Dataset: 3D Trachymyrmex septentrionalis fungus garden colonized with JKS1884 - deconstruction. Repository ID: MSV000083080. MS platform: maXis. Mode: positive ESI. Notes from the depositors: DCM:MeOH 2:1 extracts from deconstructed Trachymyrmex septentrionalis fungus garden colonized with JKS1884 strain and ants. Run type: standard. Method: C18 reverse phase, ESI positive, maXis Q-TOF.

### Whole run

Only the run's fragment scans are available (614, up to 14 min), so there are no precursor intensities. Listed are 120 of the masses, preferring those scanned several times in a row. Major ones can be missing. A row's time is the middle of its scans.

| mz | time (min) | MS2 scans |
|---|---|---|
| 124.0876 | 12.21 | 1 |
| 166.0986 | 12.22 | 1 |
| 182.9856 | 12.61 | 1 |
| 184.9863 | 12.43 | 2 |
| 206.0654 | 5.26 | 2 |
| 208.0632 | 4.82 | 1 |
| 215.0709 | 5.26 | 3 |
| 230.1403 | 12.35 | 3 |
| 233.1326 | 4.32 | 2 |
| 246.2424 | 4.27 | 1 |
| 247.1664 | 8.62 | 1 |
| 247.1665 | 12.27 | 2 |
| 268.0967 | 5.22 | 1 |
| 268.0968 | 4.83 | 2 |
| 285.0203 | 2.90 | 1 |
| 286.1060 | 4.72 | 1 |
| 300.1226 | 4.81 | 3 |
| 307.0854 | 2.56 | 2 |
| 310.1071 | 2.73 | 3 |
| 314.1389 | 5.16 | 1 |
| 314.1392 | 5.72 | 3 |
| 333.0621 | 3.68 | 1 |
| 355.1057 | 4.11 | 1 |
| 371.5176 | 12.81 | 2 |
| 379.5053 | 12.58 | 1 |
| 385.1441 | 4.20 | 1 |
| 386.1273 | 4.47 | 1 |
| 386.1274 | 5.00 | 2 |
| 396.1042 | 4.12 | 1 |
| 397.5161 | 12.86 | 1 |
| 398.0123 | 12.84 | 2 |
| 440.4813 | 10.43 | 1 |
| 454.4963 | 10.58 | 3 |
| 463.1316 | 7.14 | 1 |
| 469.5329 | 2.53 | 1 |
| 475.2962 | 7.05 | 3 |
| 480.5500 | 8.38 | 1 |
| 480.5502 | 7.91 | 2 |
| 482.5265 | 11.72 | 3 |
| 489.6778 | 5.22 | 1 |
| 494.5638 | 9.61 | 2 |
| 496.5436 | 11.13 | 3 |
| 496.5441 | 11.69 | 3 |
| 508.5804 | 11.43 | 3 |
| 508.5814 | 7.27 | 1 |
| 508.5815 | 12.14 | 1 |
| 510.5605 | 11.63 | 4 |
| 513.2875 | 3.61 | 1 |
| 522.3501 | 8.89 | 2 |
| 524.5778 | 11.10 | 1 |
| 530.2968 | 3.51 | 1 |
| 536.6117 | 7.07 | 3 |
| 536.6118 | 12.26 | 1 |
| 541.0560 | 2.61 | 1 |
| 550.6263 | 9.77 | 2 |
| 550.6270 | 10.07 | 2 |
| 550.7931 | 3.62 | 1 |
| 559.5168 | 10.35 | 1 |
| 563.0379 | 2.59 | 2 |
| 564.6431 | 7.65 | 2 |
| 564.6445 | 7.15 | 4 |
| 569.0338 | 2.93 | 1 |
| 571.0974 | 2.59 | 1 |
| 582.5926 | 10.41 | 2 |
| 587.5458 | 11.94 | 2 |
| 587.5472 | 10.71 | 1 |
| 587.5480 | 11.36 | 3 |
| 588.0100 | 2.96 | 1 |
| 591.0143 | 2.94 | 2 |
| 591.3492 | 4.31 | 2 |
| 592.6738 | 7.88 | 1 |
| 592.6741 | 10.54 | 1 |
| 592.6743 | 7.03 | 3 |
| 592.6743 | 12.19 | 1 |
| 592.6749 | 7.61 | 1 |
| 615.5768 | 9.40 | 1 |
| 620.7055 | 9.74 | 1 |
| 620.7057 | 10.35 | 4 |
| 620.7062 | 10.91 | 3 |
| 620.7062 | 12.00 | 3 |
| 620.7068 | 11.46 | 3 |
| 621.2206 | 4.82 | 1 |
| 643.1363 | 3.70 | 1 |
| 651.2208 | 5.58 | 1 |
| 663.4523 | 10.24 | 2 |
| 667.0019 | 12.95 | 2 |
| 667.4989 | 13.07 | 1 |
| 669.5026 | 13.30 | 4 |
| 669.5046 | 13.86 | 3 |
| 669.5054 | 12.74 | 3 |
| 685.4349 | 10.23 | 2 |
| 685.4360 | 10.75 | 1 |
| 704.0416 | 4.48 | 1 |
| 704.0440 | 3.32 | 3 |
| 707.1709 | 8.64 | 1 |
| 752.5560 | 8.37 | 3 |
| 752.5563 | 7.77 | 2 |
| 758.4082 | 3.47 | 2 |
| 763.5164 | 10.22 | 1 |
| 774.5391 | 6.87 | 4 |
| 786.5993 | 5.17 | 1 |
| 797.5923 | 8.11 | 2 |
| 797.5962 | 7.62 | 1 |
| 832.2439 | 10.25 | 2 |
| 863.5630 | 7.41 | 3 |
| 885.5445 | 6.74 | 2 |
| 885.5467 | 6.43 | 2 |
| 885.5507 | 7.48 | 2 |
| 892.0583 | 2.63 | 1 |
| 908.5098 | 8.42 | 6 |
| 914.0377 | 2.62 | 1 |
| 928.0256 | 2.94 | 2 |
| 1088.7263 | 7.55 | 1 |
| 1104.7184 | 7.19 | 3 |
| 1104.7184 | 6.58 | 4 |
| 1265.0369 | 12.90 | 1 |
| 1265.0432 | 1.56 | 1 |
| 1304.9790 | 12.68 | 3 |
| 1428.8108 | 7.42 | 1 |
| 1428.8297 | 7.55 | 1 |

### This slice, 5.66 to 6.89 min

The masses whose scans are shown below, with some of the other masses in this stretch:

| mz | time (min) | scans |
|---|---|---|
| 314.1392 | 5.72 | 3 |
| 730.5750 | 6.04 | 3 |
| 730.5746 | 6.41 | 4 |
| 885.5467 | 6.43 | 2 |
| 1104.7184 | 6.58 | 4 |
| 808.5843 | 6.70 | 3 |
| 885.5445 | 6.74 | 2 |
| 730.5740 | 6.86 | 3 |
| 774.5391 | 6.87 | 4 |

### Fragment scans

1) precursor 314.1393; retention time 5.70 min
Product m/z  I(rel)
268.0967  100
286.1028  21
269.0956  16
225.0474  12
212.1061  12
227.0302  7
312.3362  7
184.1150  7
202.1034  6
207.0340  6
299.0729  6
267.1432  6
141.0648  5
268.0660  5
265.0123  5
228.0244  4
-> Likely Coumarin 314, CCOC(=O)c1cc2cc3c4c(c2oc1=O)CCCN4CCC3 (C18H19NO4, [M+H]+). Class: Coumarins and derivatives. This scan alone may not settle the call.
Peak formulas, by exact mass: 268.0967 C16H14NO3+ (loss of C2H6O)
Ranked candidates for C18H19NO4 [M+H]+: Coumarin 314, CCOC(=O)c1cc2cc3c4c(c2oc1=O)CCCN4CCC3 0.89; something else 0.11

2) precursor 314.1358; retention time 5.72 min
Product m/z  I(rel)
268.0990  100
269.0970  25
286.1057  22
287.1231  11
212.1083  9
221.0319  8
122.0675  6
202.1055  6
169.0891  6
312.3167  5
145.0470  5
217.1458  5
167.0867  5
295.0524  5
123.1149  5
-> Mass differences fit C2H4 to 286.1057.

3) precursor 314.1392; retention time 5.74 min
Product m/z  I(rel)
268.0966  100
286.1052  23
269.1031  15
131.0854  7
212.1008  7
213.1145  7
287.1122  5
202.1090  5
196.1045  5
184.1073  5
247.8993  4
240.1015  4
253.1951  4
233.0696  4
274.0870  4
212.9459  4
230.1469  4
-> Likely Coumarin 314, CCOC(=O)c1cc2cc3c4c(c2oc1=O)CCCN4CCC3 (C18H19NO4, [M+H]+). Class: Coumarins and derivatives. This scan alone may not settle the call.
Peak formulas, by exact mass: 268.0966 C16H14NO3+ (loss of C2H6O); 240.1015 C15H14NO2+ (loss of C3H6O2); 131.0854 C10H11+ (loss of C8H9NO4)
Ranked candidates for C18H19NO4 [M+H]+: Coumarin 314, CCOC(=O)c1cc2cc3c4c(c2oc1=O)CCCN4CCC3 0.88; something else 0.12

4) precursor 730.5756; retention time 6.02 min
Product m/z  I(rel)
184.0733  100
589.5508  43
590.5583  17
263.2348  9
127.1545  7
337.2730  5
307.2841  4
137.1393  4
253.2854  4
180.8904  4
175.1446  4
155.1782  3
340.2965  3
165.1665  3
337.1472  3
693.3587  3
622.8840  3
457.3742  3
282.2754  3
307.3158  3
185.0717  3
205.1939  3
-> Ion formula probably C41H81NO7P+. This scan alone may not settle the call.
Peak formulas, by exact mass: 337.2730 C21H37O3+; 184.0733 C5H15NO4P+

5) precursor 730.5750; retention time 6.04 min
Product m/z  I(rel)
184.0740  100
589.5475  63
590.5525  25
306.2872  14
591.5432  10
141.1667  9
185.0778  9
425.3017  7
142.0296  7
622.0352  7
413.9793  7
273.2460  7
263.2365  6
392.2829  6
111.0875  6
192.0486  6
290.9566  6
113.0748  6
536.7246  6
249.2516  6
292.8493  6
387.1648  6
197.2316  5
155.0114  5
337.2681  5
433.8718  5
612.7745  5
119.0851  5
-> Ion formula probably C41H81NO7P+. Class: Glycerophospholipids.
Peak formulas, by exact mass: 425.3017 C21H46O6P+; 263.2365 C18H31O+; 184.0740 C5H15NO4P+; 155.0114 C3H8O5P+; 119.0851 C9H11+

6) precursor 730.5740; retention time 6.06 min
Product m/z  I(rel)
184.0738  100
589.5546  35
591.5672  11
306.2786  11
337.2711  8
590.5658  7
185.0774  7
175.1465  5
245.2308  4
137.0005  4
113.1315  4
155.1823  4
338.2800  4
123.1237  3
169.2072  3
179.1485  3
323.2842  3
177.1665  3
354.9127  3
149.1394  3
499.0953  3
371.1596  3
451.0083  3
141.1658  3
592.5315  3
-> Composition C41H81NO7P+; not identified further. Class: Glycerophospholipids.
Peak formulas, by exact mass: 590.5658 C35H77NO3P+ (loss of C6H4O4); 589.5546 C39H73O3+ (loss of C2H8NO4P); 306.2786 C20H36NO+; 184.0738 C5H15NO4P+; 137.0005 C3H6O4P+

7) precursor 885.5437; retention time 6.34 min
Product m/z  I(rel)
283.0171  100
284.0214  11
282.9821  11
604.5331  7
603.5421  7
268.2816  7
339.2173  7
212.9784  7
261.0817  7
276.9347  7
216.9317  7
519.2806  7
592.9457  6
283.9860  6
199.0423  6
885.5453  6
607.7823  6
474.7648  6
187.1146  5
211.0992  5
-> Ion C45H83NaO13P+, likely [M+Na]+ of C45H83O13P; structure open. Class: Glycerophospholipids.
Peak formulas, by exact mass: 885.5453 precursor; 339.2173 C19H31O5+; 282.9821 C5H9NaO10P+; 276.9347 C5H3NaO10P+; 212.9784 C2H7NaO8P+

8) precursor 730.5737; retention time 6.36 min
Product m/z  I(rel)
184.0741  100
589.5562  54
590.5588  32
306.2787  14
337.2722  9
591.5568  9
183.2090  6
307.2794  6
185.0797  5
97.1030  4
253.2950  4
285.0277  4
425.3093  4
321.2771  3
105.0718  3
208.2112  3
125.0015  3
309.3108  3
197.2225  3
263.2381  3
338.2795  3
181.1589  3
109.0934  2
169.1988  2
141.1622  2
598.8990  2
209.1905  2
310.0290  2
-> Composition C41H81NO7P+; not identified further. Class: Glycerophospholipids.
Peak formulas, by exact mass: 589.5562 C39H73O3+ (loss of C2H8NO4P); 306.2787 C20H36NO+; 184.0741 C5H15NO4P+

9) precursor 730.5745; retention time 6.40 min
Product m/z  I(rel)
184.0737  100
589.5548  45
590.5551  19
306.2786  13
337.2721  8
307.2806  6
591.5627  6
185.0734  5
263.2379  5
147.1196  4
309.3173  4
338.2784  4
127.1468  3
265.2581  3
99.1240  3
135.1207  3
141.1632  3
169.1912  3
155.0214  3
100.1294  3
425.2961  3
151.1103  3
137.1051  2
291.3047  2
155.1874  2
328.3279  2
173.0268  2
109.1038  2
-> Composition C41H81NO7P+; not identified further. Class: Glycerophospholipids.
Peak formulas, by exact mass: 589.5548 C39H73O3+ (loss of C2H8NO4P); 306.2786 C20H36NO+; 263.2379 C18H31O+; 184.0737 C5H15NO4P+

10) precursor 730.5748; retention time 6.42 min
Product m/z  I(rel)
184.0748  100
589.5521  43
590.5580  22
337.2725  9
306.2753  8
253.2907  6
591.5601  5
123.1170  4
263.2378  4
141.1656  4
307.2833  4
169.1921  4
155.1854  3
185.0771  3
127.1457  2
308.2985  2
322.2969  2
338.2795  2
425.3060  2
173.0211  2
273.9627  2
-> Level 4: C41H81NO7P+.
Peak formulas, by exact mass: 337.2725 C21H37O3+; 263.2378 C18H31O+; 253.2907 C18H37+; 123.1170 C9H15+

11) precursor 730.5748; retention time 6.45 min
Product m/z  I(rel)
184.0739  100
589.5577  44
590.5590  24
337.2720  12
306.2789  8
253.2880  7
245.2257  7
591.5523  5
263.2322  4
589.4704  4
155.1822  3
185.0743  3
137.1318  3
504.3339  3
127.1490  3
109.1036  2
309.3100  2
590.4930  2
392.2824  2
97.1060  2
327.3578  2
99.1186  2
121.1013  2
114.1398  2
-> Composition C41H81NO7P+; not identified further. Class: Glycerophospholipids.
Peak formulas, by exact mass: 589.5577 C39H73O3+ (loss of C2H8NO4P); 306.2789 C20H36NO+; 253.2880 C18H37+; 245.2257 C18H29+; 184.0739 C5H15NO4P+

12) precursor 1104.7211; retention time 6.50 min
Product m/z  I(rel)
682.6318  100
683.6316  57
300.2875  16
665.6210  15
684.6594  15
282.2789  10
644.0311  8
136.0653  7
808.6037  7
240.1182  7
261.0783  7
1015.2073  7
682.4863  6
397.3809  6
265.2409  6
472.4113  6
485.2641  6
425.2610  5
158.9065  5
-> [M+H]+ of C54H106NO19P; a weak lead is MIPC-D (C24), CCCCCCCCCCCCCCCCCCCCCC(O)C(O)C(=O)NC(COP(=O)(O)OC1C(O)C(O)C(O)C(O)C1OC1OC(CO)C(O)C(O)C1O)C(O)C(O)CCCCCCCCCCCCCC or something close to it. This scan alone may not settle the call.
Peak formulas, by exact mass: 808.6037 C43H87NO10P+; 682.6318 C42H84NO5+; 282.2789 C18H36NO+
Ranked candidates for C54H106NO19P [M+H]+: MIPC-D (C24), CCCCCCCCCCCCCCCCCCCCCC(O)C(O)C(=O)NC(COP(=O)(O)OC1C(O)C(O)C(O)C(O)C1OC1OC(CO)C(O)C(O)C1O)C(O)C(O)CCCCCCCCCCCCCC 0.15; something else 0.85

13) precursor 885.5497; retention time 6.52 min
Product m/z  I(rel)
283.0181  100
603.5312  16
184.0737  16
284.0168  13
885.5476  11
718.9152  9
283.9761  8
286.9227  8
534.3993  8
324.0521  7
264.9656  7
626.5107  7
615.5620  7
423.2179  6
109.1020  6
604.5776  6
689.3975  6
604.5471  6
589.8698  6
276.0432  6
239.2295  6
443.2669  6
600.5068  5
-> Ion formula probably C45H83NaO13P+. This scan alone may not settle the call.
Peak formulas, by exact mass: 885.5476 precursor; 689.3975 C33H63NaO11P+ (loss of C12H20O2); 603.5312 C37H72NaO4+; 423.2179 C26H31O5+; 284.0168 C11H8O9+•; 283.0181 C6H13NaO9P+; 109.1020 C8H13+

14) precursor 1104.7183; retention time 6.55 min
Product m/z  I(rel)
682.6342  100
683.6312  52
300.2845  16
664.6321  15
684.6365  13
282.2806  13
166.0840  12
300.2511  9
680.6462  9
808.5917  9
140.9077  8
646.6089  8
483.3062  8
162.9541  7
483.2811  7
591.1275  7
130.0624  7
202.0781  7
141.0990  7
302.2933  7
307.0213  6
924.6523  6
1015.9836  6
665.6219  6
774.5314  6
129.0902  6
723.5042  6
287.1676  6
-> [M+H]+ of C54H106NO19P; a weak lead is MIPC-D (C24), CCCCCCCCCCCCCCCCCCCCCC(O)C(O)C(=O)NC(COP(=O)(O)OC1C(O)C(O)C(O)C(O)C1OC1OC(CO)C(O)C(O)C1O)C(O)C(O)CCCCCCCCCCCCCC or something close to it. This scan alone may not settle the call.
Peak formulas, by exact mass: 924.6523 C48H95NO13P+ (loss of C6H12O6); 682.6342 C42H84NO5+; 483.3062 C37H39+; 307.0213 C10H12O9P+; 282.2806 C18H36NO+
Ranked candidates for C54H106NO19P [M+H]+: MIPC-D (C24), CCCCCCCCCCCCCCCCCCCCCC(O)C(O)C(=O)NC(COP(=O)(O)OC1C(O)C(O)C(O)C(O)C1OC1OC(CO)C(O)C(O)C1O)C(O)C(O)CCCCCCCCCCCCCC 0.17; something else 0.83

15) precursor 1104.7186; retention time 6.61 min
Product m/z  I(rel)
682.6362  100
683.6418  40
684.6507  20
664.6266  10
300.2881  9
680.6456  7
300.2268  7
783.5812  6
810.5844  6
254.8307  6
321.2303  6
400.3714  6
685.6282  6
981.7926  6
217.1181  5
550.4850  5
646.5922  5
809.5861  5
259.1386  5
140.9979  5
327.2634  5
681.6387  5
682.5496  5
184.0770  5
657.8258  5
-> [M+H]+ of C54H106NO19P; a weak lead is MIPC-D (C24), CCCCCCCCCCCCCCCCCCCCCC(O)C(O)C(=O)NC(COP(=O)(O)OC1C(O)C(O)C(O)C(O)C1OC1OC(CO)C(O)C(O)C1O)C(O)C(O)CCCCCCCCCCCCCC or something close to it.
Peak formulas, by exact mass: 810.5844 C42H85NO11P+; 783.5812 C41H83O13+; 685.6282 C42H86O4P+; 684.6507 C42H86NO5+; 682.6362 C42H84NO5+; 682.5496 C36H76NO10+; 681.6387 C43H85O5+; 664.6266 C42H82NO4+; 646.5922 C38H81NO4P+; 184.0770 C12H10NO+
Ranked candidates for C54H106NO19P [M+H]+: MIPC-D (C24), CCCCCCCCCCCCCCCCCCCCCC(O)C(O)C(=O)NC(COP(=O)(O)OC1C(O)C(O)C(O)C(O)C1OC1OC(CO)C(O)C(O)C1O)C(O)C(O)CCCCCCCCCCCCCC 0.16; something else 0.84

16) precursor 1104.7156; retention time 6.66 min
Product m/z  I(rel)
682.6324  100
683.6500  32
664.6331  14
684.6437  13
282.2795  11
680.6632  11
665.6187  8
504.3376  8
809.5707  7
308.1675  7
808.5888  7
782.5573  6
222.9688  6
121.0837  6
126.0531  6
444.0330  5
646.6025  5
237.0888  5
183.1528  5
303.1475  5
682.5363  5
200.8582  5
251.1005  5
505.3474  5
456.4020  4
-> [M+H]+ of C54H106NO19P; a weak lead is MIPC-D (C24), CCCCCCCCCCCCCCCCCCCCCC(O)C(O)C(=O)NC(COP(=O)(O)OC1C(O)C(O)C(O)C(O)C1OC1OC(CO)C(O)C(O)C1O)C(O)C(O)CCCCCCCCCCCCCC or something close to it.
Peak formulas, by exact mass: 782.5573 C40H81NO11P+; 684.6437 C42H87NO3P+; 683.6500 C43H88O3P+; 682.6324 C42H84NO5+; 682.5363 C36H77NO8P+; 444.0330 C16H15NO12P+; 282.2795 C18H36NO+; 237.0888 C9H18O5P+
Ranked candidates for C54H106NO19P [M+H]+: MIPC-D (C24), CCCCCCCCCCCCCCCCCCCCCC(O)C(O)C(=O)NC(COP(=O)(O)OC1C(O)C(O)C(O)C(O)C1OC1OC(CO)C(O)C(O)C1O)C(O)C(O)CCCCCCCCCCCCCC 0.16; something else 0.84

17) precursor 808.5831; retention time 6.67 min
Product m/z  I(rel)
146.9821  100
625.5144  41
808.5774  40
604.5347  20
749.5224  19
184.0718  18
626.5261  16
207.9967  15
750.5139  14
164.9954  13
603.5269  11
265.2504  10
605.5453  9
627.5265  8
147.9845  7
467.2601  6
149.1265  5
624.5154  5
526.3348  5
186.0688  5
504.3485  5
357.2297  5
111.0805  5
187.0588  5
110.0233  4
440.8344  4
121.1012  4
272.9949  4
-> Composition C44H84NNaO8P+; not identified further. Class: Glycerophospholipids.
Peak formulas, by exact mass: 808.5774 precursor; 504.3485 C26H51NO6P+; 265.2504 C16H34NaO+; 187.0588 C6H12NaO5+; 146.9821 C2H5NaO4P+; 121.1012 C9H13+; 111.0805 C7H11O+; 110.0233 C5H4NO2+

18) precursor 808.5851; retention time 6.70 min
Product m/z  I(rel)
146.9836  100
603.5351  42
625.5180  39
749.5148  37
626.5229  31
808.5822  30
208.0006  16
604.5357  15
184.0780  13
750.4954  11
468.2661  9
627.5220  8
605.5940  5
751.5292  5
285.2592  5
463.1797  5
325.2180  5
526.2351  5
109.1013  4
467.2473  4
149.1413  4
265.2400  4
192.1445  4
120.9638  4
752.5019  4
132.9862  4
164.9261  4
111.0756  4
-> Composition C44H84NNaO8P+; not identified further. Class: Glycerophospholipids.
Peak formulas, by exact mass: 808.5822 precursor; 749.5148 C41H75NaO8P+ (loss of C3H9N); 626.5229 C35H74NNaO4P+ (loss of C9H10O4); 325.2180 C22H29O2+; 285.2592 C21H33+; 146.9836 C4H4O4P+; 109.1013 C8H13+

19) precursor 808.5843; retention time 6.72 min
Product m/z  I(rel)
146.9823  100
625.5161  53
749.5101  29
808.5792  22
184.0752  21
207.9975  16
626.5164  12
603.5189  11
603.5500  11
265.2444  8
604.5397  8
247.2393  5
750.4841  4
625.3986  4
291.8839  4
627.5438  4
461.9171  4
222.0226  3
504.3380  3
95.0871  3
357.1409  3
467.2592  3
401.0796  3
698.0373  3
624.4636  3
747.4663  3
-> Ion formula probably C44H84NNaO8P+. Class: Glycerophospholipids. This scan alone may not settle the call.
Peak formulas, by exact mass: 808.5792 precursor; 749.5101 C41H75NaO8P+ (loss of C3H9N); 207.9975 C3H8NNaO6P+; 184.0752 C12H10NO+; 146.9823 C2H5NaO4P+

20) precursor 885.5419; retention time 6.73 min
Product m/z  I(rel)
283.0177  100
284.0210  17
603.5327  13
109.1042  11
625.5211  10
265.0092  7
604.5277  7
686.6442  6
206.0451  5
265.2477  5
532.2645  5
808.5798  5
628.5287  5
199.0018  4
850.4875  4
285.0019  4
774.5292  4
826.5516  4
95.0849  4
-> Ion formula probably C45H83NaO13P+. This scan alone may not settle the call.

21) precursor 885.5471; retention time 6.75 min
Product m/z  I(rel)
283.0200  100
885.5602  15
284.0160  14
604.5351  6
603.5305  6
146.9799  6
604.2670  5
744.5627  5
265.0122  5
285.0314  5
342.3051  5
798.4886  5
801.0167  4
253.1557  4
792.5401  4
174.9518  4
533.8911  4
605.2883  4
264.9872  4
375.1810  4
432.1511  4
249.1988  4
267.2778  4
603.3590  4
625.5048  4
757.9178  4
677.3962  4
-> Probably PI 36:2, C45H83O13P, as [M+Na]+.
Peak formulas, by exact mass: 375.1810 C21H27O6+; 283.0200 C6H13NaO9P+

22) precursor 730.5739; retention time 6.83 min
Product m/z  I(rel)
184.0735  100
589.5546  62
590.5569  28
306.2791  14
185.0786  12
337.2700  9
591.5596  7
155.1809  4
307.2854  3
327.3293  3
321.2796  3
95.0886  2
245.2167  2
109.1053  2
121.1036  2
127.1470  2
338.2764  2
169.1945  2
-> Composition C41H81NO7P+; not identified further. Class: Glycerophospholipids.
Peak formulas, by exact mass: 589.5546 C39H73O3+ (loss of C2H8NO4P); 306.2791 C20H36NO+; 184.0735 C5H15NO4P+

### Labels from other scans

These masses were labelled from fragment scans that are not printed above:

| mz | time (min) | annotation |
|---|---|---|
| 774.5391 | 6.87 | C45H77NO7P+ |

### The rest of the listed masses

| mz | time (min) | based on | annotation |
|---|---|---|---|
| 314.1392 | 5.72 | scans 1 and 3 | likely Coumarin 314, C18H19NO4 [M+H]+, usually a lab contaminant |
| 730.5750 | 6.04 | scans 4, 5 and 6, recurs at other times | tentatively C41H81NO7P+ (perhaps background, or a peak's tail) |
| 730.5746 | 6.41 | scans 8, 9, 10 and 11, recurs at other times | C41H81NO7P+ (perhaps background, or a peak's tail) |
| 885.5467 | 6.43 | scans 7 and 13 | probably C45H83O13P [M+Na]+ |
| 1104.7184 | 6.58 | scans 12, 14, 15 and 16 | tentatively MIPC-D (C24) or an isomer, C54H106NO19P [M+H]+ |
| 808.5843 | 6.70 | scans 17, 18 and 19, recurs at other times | C44H84NNaO8P+ (perhaps background, or a peak's tail) |
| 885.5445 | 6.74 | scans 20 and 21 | likely PI 36:2, C45H83O13P [M+Na]+ |
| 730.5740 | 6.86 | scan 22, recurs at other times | C41H81NO7P+ (perhaps background, or a peak's tail) |